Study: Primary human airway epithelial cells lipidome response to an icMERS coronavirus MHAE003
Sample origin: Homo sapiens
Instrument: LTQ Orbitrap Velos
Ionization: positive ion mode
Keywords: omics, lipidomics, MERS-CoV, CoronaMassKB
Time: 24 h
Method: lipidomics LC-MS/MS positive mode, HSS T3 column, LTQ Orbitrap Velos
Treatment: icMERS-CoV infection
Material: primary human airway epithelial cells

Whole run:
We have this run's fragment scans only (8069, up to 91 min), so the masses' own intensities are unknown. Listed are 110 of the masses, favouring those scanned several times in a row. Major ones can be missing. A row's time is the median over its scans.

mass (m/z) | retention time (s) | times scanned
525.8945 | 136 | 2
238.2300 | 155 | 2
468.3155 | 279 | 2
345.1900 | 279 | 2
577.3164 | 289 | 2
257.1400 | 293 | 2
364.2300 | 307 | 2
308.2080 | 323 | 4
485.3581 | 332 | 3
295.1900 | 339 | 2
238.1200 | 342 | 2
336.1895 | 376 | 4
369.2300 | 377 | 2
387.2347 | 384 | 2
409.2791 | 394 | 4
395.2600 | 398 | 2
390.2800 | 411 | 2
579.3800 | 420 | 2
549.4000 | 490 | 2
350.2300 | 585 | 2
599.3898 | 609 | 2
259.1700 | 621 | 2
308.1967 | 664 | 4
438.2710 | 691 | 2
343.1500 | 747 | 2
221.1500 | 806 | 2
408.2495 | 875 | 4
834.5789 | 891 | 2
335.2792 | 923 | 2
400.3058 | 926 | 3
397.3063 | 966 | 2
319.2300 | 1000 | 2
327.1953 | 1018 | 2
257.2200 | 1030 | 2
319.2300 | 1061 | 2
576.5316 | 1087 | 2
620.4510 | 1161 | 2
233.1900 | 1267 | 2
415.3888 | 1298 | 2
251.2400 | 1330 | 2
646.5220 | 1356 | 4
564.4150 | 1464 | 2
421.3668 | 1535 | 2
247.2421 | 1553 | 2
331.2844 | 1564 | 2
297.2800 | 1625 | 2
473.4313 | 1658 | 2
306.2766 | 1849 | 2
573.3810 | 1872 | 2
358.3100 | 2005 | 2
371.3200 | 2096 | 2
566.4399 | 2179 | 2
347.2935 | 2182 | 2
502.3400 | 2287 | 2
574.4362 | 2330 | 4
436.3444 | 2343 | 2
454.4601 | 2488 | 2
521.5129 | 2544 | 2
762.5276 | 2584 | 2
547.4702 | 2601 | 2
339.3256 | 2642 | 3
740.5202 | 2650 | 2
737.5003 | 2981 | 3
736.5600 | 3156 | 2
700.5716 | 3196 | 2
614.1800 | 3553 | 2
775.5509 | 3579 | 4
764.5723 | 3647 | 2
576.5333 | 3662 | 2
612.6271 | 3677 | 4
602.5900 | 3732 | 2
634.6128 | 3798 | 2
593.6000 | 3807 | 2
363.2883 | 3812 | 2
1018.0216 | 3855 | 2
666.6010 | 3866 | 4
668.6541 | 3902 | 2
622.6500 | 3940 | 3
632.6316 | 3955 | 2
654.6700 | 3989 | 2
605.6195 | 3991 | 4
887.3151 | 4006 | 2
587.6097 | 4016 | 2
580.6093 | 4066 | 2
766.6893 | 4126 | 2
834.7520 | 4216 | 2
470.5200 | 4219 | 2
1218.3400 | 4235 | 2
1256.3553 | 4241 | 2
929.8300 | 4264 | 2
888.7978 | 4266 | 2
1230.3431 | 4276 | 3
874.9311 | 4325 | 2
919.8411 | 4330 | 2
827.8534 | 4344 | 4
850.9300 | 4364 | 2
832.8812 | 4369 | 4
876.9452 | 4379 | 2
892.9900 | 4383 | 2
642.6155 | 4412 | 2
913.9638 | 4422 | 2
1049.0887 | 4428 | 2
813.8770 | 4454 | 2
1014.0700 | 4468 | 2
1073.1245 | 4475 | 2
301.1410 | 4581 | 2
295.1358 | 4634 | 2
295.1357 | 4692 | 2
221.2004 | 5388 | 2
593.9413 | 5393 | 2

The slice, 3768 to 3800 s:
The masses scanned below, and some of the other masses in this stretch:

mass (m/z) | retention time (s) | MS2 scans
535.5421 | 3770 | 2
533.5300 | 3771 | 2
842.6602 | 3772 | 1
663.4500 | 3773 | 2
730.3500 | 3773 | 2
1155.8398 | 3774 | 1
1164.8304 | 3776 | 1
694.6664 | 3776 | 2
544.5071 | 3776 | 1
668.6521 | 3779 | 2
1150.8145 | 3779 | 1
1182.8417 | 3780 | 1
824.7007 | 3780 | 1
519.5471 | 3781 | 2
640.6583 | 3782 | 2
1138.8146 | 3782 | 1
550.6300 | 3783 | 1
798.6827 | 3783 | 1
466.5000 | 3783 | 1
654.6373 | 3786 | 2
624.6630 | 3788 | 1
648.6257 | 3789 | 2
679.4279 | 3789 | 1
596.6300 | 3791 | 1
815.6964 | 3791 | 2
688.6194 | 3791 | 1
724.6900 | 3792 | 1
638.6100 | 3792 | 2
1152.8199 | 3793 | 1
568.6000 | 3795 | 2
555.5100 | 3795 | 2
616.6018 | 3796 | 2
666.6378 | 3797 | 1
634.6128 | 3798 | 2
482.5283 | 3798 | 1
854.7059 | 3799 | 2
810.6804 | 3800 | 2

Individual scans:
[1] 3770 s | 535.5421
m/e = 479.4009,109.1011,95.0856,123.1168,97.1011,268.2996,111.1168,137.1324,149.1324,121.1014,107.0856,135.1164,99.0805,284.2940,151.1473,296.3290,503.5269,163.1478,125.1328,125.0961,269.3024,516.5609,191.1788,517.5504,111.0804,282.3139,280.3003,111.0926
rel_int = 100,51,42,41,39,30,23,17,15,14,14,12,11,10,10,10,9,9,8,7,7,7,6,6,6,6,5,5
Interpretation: Ion formula probably C36H71O2+. Another ion of the same compound would help confirm this.
Peaks: 95.0856 C7H11+; 97.1011 C7H13+; 99.0805 C6H11O+; 107.0856 C8H11+; 109.1011 C8H13+; 111.0804 C7H11O+; 111.1168 C8H15+; 121.1014 C9H13+; 123.1168 C9H15+; 125.0961 C8H13O+; 125.1328 C9H17+; 135.1164 C10H15+; 137.1324 C10H17+; 149.1324 C11H17+; 151.1473 C11H19+; 163.1478 C12H19+; 191.1788 C14H23+

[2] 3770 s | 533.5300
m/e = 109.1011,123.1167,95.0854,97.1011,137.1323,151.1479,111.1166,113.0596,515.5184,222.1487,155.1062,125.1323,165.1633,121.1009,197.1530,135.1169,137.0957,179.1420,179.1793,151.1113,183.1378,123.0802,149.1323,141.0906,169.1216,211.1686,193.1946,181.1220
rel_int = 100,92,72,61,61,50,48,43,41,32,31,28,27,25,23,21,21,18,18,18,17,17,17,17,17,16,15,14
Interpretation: Composition C36H69O2+; not identified further.
Peaks: 95.0854 C7H11+; 97.1011 C7H13+; 109.1011 C8H13+; 111.1166 C8H15+; 113.0596 C6H9O2+; 121.1009 C9H13+; 123.0802 C8H11O+; 123.1167 C9H15+; 125.1323 C9H17+; 135.1169 C10H15+; 137.0957 C9H13O+; 137.1323 C10H17+; 141.0906 C8H13O2+; 149.1323 C11H17+; 151.1113 C10H15O+; 151.1479 C11H19+; 155.1062 C9H15O2+; 165.1633 C12H21+; 169.1216 C10H17O2+; 179.1420 C12H19O+; 179.1793 C13H23+; 181.1220 C11H17O2+; 183.1378 C11H19O2+; 193.1946 C14H25+; 197.1530 C12H21O2+; 211.1686 C13H23O2+; 515.5184 C36H67O+ loss of H2O

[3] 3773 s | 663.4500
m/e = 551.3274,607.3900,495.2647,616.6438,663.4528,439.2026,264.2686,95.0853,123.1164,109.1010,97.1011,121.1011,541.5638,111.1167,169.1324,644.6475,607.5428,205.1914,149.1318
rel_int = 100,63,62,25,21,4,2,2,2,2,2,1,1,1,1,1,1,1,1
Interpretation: [M+H]+ of C42H63O4P, probably Tris(2,4-di-tert-butylphenyl)phosphate, CC(C)(C)c1ccc(OP(=O)(Oc2ccc(C(C)(C)C)cc2C(C)(C)C)Oc2ccc(C(C)(C)C)cc2C(C)(C)C)c(C(C)(C)C)c1. Likely class: Organic phosphoric acids and derivatives.
Candidates for C42H63O4P [M+H]+, with the chance of each: 78% Tris(2,4-di-tert-butylphenyl)phosphate, CC(C)(C)c1ccc(OP(=O)(Oc2ccc(C(C)(C)C)cc2C(C)(C)C)Oc2ccc(C(C)(C)C)cc2C(C)(C)C)c(C(C)(C)C)c1; 4% tris(3,5-ditert-butylphenyl) phosphate, CC(C)(C)c1cc(OP(=O)(Oc2cc(C(C)(C)C)cc(C(C)(C)C)c2)Oc2cc(C(C)(C)C)cc(C(C)(C)C)c2)cc(C(C)(C)C)c1; 18% other
Peaks: 495.2647 C30H40O4P+; 551.3274 C34H48O4P+; 607.3900 C38H56O4P+ loss of C4H8; 663.4528 precursor

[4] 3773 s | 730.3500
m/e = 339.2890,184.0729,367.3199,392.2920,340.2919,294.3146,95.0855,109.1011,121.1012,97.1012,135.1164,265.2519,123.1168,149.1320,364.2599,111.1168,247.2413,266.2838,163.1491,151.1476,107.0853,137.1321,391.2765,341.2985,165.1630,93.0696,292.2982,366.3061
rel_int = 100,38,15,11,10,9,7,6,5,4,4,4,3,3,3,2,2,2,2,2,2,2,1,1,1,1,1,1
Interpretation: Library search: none. No formula scored well. Low-mass fragments fit 121.1012 C9H13+, 109.1011 C8H13+, 95.0855 C7H11+.

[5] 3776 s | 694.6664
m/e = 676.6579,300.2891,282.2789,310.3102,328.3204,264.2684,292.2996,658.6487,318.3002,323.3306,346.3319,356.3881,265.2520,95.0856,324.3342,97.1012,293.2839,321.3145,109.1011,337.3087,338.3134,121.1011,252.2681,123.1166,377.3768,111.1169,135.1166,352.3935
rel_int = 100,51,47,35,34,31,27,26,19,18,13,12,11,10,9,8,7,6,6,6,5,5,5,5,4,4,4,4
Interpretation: C44H88NO4+; most likely C44H87NO4 as [M+H]+. No structure assigned. Likely class: Sphingolipids.
Peaks: 95.0856 C7H11+; 97.1012 C7H13+; 109.1011 C8H13+; 111.1169 C8H15+; 121.1011 C9H13+; 123.1166 C9H15+; 252.2681 C17H34N+; 264.2684 C18H34N+; 265.2520 C18H33O+; 282.2789 C18H36NO+; 292.2996 C20H38N+; 293.2839 C20H37O+; 300.2891 C18H38NO2+; 310.3102 C20H40NO+; 318.3002 C18H40NO3+; 321.3145 C22H41O+; 323.3306 C22H43O+; 328.3204 C20H42NO2+; 337.3087 C22H41O2+; 346.3319 C20H44NO3+; 356.3881 C23H50NO+; 377.3768 C26H49O+; 658.6487 C44H84NO2+ loss of 2 H2O; 676.6579 C44H86NO3+ loss of H2O

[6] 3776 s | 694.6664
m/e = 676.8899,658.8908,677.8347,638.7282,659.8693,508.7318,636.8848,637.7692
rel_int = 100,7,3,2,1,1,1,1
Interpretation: Composition C44H88NO4+; not identified further. This scan alone may not settle the call. Some main peaks are unassigned, so the spectrum may be mixed.

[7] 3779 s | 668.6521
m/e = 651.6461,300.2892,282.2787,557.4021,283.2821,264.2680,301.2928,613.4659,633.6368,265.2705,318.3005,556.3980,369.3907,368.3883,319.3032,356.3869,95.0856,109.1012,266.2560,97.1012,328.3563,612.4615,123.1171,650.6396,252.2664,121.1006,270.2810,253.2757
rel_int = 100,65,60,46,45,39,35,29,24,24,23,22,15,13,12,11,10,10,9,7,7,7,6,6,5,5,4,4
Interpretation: Composition C42H86NO4+; not identified further.

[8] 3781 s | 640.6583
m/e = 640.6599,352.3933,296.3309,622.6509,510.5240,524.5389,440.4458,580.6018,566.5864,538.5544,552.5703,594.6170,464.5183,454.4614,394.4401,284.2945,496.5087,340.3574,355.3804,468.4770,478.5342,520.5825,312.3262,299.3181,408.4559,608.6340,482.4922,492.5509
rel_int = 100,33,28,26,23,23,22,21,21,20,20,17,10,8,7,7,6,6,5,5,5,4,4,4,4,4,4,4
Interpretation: Formula C41H85NO3 ([M+H]+), rings plus double bonds: 0. No structure assigned.
Peaks: 284.2945 C18H38NO+; 296.3309 C20H42N+; 312.3262 C20H42NO+; 340.3574 C22H46NO+; 352.3933 C24H50N+; 394.4401 C27H56N+; 408.4559 C28H58N+; 440.4458 C28H58NO2+; 454.4614 C29H60NO2+; 464.5183 C32H66N+; 468.4770 C30H62NO2+; 478.5342 C33H68N+; 482.4922 C31H64NO2+; 492.5509 C34H70N+; 496.5087 C32H66NO2+; 510.5240 C33H68NO2+; 520.5825 C36H74N+; 524.5389 C34H70NO2+; 538.5544 C35H72NO2+; 552.5703 C36H74NO2+ loss of C5H12O; 566.5864 C37H76NO2+ loss of C4H10O; 580.6018 C38H78NO2+ loss of C3H8O; 594.6170 C39H80NO2+ loss of C2H6O; 608.6340 C40H82NO2+ loss of CH4O; 622.6509 C41H84NO2+ loss of H2O; 640.6599 precursor

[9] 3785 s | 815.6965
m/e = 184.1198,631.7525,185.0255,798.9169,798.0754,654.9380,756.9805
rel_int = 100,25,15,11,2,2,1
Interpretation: Composition C47H96N2O6P+; not identified further.

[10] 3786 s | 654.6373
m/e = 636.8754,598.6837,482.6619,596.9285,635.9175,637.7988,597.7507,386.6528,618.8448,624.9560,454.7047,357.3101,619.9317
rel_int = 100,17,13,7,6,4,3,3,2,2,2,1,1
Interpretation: Ion formula probably C41H84NO4+. This scan alone may not settle the call. Some main peaks are unassigned, so the spectrum may be mixed.

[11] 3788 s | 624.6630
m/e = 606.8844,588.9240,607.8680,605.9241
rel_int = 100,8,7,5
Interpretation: Likely inorganic or metal-containing ion. This scan alone may not settle the call.

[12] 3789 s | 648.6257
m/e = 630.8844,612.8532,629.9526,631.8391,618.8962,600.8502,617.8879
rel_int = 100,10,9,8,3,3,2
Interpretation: Composition C42H82NO3+; not identified further. This scan alone may not settle the call.

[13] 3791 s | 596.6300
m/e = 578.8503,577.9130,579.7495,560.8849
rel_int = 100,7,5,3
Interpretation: Likely inorganic or metal-containing ion. This scan alone may not settle the call.

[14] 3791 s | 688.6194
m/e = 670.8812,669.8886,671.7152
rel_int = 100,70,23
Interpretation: Ion formula probably C42H83NNaO4+. Another ion of the same compound would help confirm this.

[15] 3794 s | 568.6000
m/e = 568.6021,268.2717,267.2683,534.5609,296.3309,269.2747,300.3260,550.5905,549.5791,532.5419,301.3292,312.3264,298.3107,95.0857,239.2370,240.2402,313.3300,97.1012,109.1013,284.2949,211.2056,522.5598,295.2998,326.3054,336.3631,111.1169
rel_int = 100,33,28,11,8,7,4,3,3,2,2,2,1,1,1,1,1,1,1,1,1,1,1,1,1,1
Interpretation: Likely inorganic or metal-containing ion. This scan alone may not settle the call.

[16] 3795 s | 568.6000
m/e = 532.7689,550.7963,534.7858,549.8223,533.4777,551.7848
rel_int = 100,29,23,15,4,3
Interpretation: Likely inorganic or metal-containing ion.

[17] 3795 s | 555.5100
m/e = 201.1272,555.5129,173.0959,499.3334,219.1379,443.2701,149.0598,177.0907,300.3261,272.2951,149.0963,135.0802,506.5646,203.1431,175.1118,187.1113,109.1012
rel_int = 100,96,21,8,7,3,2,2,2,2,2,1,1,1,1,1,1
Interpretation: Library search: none. Tentative formulas, best first: C38H67O2+, score 0.49; C33H67N2O4+, score 0.23.

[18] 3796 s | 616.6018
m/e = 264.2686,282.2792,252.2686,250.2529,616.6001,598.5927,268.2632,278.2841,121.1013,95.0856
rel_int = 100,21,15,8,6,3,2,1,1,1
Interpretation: Composition C41H78NO2+; not identified further. Likely class: Sphingolipids.
Peaks: 250.2529 C17H32N+; 252.2686 C17H34N+; 264.2686 C18H34N+; 282.2792 C18H36NO+; 616.6001 precursor

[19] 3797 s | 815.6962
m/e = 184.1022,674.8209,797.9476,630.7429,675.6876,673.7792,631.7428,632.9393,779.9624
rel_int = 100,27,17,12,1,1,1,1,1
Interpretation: A weak lead: SM 42:1;O2, C47H95N2O6P, [M+H]+. This scan alone may not settle the call.

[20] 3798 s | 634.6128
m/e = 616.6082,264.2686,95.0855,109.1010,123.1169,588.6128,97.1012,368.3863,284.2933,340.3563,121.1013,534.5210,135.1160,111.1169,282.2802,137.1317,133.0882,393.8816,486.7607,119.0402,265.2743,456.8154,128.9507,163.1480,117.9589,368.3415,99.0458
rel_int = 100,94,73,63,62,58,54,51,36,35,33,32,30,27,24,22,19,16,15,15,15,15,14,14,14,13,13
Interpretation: Cer 18:1;O2/23:1, C41H79NO3, [M+H]+; ceramide by its class-specific fragments.
Peaks: 95.0855 C7H11+; 97.1012 C7H13+; 109.1010 C8H13+; 111.1169 C8H15+; 121.1013 C9H13+; 123.1169 C9H15+; 135.1160 C10H15+; 137.1317 C10H17+; 163.1480 C12H19+; 264.2686 C18H34N+; 282.2802 C18H36NO+; 284.2933 C18H38NO+; 340.3563 C22H46NO+; 368.3863 C24H50NO+; 534.5210 C35H68NO2+

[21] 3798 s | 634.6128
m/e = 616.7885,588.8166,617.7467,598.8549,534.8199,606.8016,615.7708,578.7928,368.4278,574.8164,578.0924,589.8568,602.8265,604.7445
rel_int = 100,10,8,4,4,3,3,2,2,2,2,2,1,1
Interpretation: Composition C41H80NO3+; not identified further. This scan alone may not settle the call.

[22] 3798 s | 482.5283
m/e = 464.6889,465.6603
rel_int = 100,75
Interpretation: Likely inorganic or metal-containing ion.

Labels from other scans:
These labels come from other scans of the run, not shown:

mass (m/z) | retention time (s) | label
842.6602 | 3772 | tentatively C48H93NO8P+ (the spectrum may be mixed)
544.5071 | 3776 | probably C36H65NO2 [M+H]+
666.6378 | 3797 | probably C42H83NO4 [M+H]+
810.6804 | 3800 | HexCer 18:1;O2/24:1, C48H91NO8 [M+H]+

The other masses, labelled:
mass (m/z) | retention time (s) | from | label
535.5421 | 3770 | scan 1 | tentatively C36H71O2+
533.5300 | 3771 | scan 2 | C36H69O2+
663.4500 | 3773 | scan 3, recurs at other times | likely Tris(2,4-di-tert-butylphenyl)phosphate, C42H63O4P [M+H]+, usually a lab contaminant (perhaps background, or a peak's tail)
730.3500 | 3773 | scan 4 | unknown
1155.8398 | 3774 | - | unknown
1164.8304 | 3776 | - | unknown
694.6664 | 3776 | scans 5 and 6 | probably C44H87NO4 [M+H]+
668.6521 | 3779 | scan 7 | probably C42H86NO4+
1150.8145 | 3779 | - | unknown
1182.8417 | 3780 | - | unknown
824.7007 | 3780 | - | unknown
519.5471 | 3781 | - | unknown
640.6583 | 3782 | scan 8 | probably C41H85NO3 [M+H]+
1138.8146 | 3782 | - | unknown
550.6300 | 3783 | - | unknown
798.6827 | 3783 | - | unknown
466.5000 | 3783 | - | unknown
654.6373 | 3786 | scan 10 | tentatively C41H84NO4+ (the spectrum may be mixed)
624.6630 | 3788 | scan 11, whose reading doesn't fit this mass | unknown
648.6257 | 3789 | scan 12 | probably C42H82NO3+
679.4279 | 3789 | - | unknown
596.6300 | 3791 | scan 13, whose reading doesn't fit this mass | unknown
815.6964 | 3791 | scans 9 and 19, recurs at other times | tentatively SM 42:1;O2, C47H95N2O6P [M+H]+ (perhaps background, or a peak's tail)
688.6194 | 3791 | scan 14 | tentatively C42H83NNaO4+
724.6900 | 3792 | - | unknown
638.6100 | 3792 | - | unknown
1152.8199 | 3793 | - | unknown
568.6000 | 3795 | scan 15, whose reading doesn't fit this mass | unknown
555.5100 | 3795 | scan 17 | unknown
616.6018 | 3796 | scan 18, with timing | probably [M+H-H2O]+ of the molecule that gives 634.6128 (Cer 18:1;O2/23:1)
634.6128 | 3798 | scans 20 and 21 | Cer 18:1;O2/23:1, C41H79NO3 [M+H]+
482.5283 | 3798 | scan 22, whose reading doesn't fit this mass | unknown
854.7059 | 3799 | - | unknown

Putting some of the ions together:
- At 3798 s, 2 masses probably come from one molecule, Cer 18:1;O2/23:1 (C41H79NO3): 634.6128 [M+H]+ and 616.6018 [M+H-H2O]+.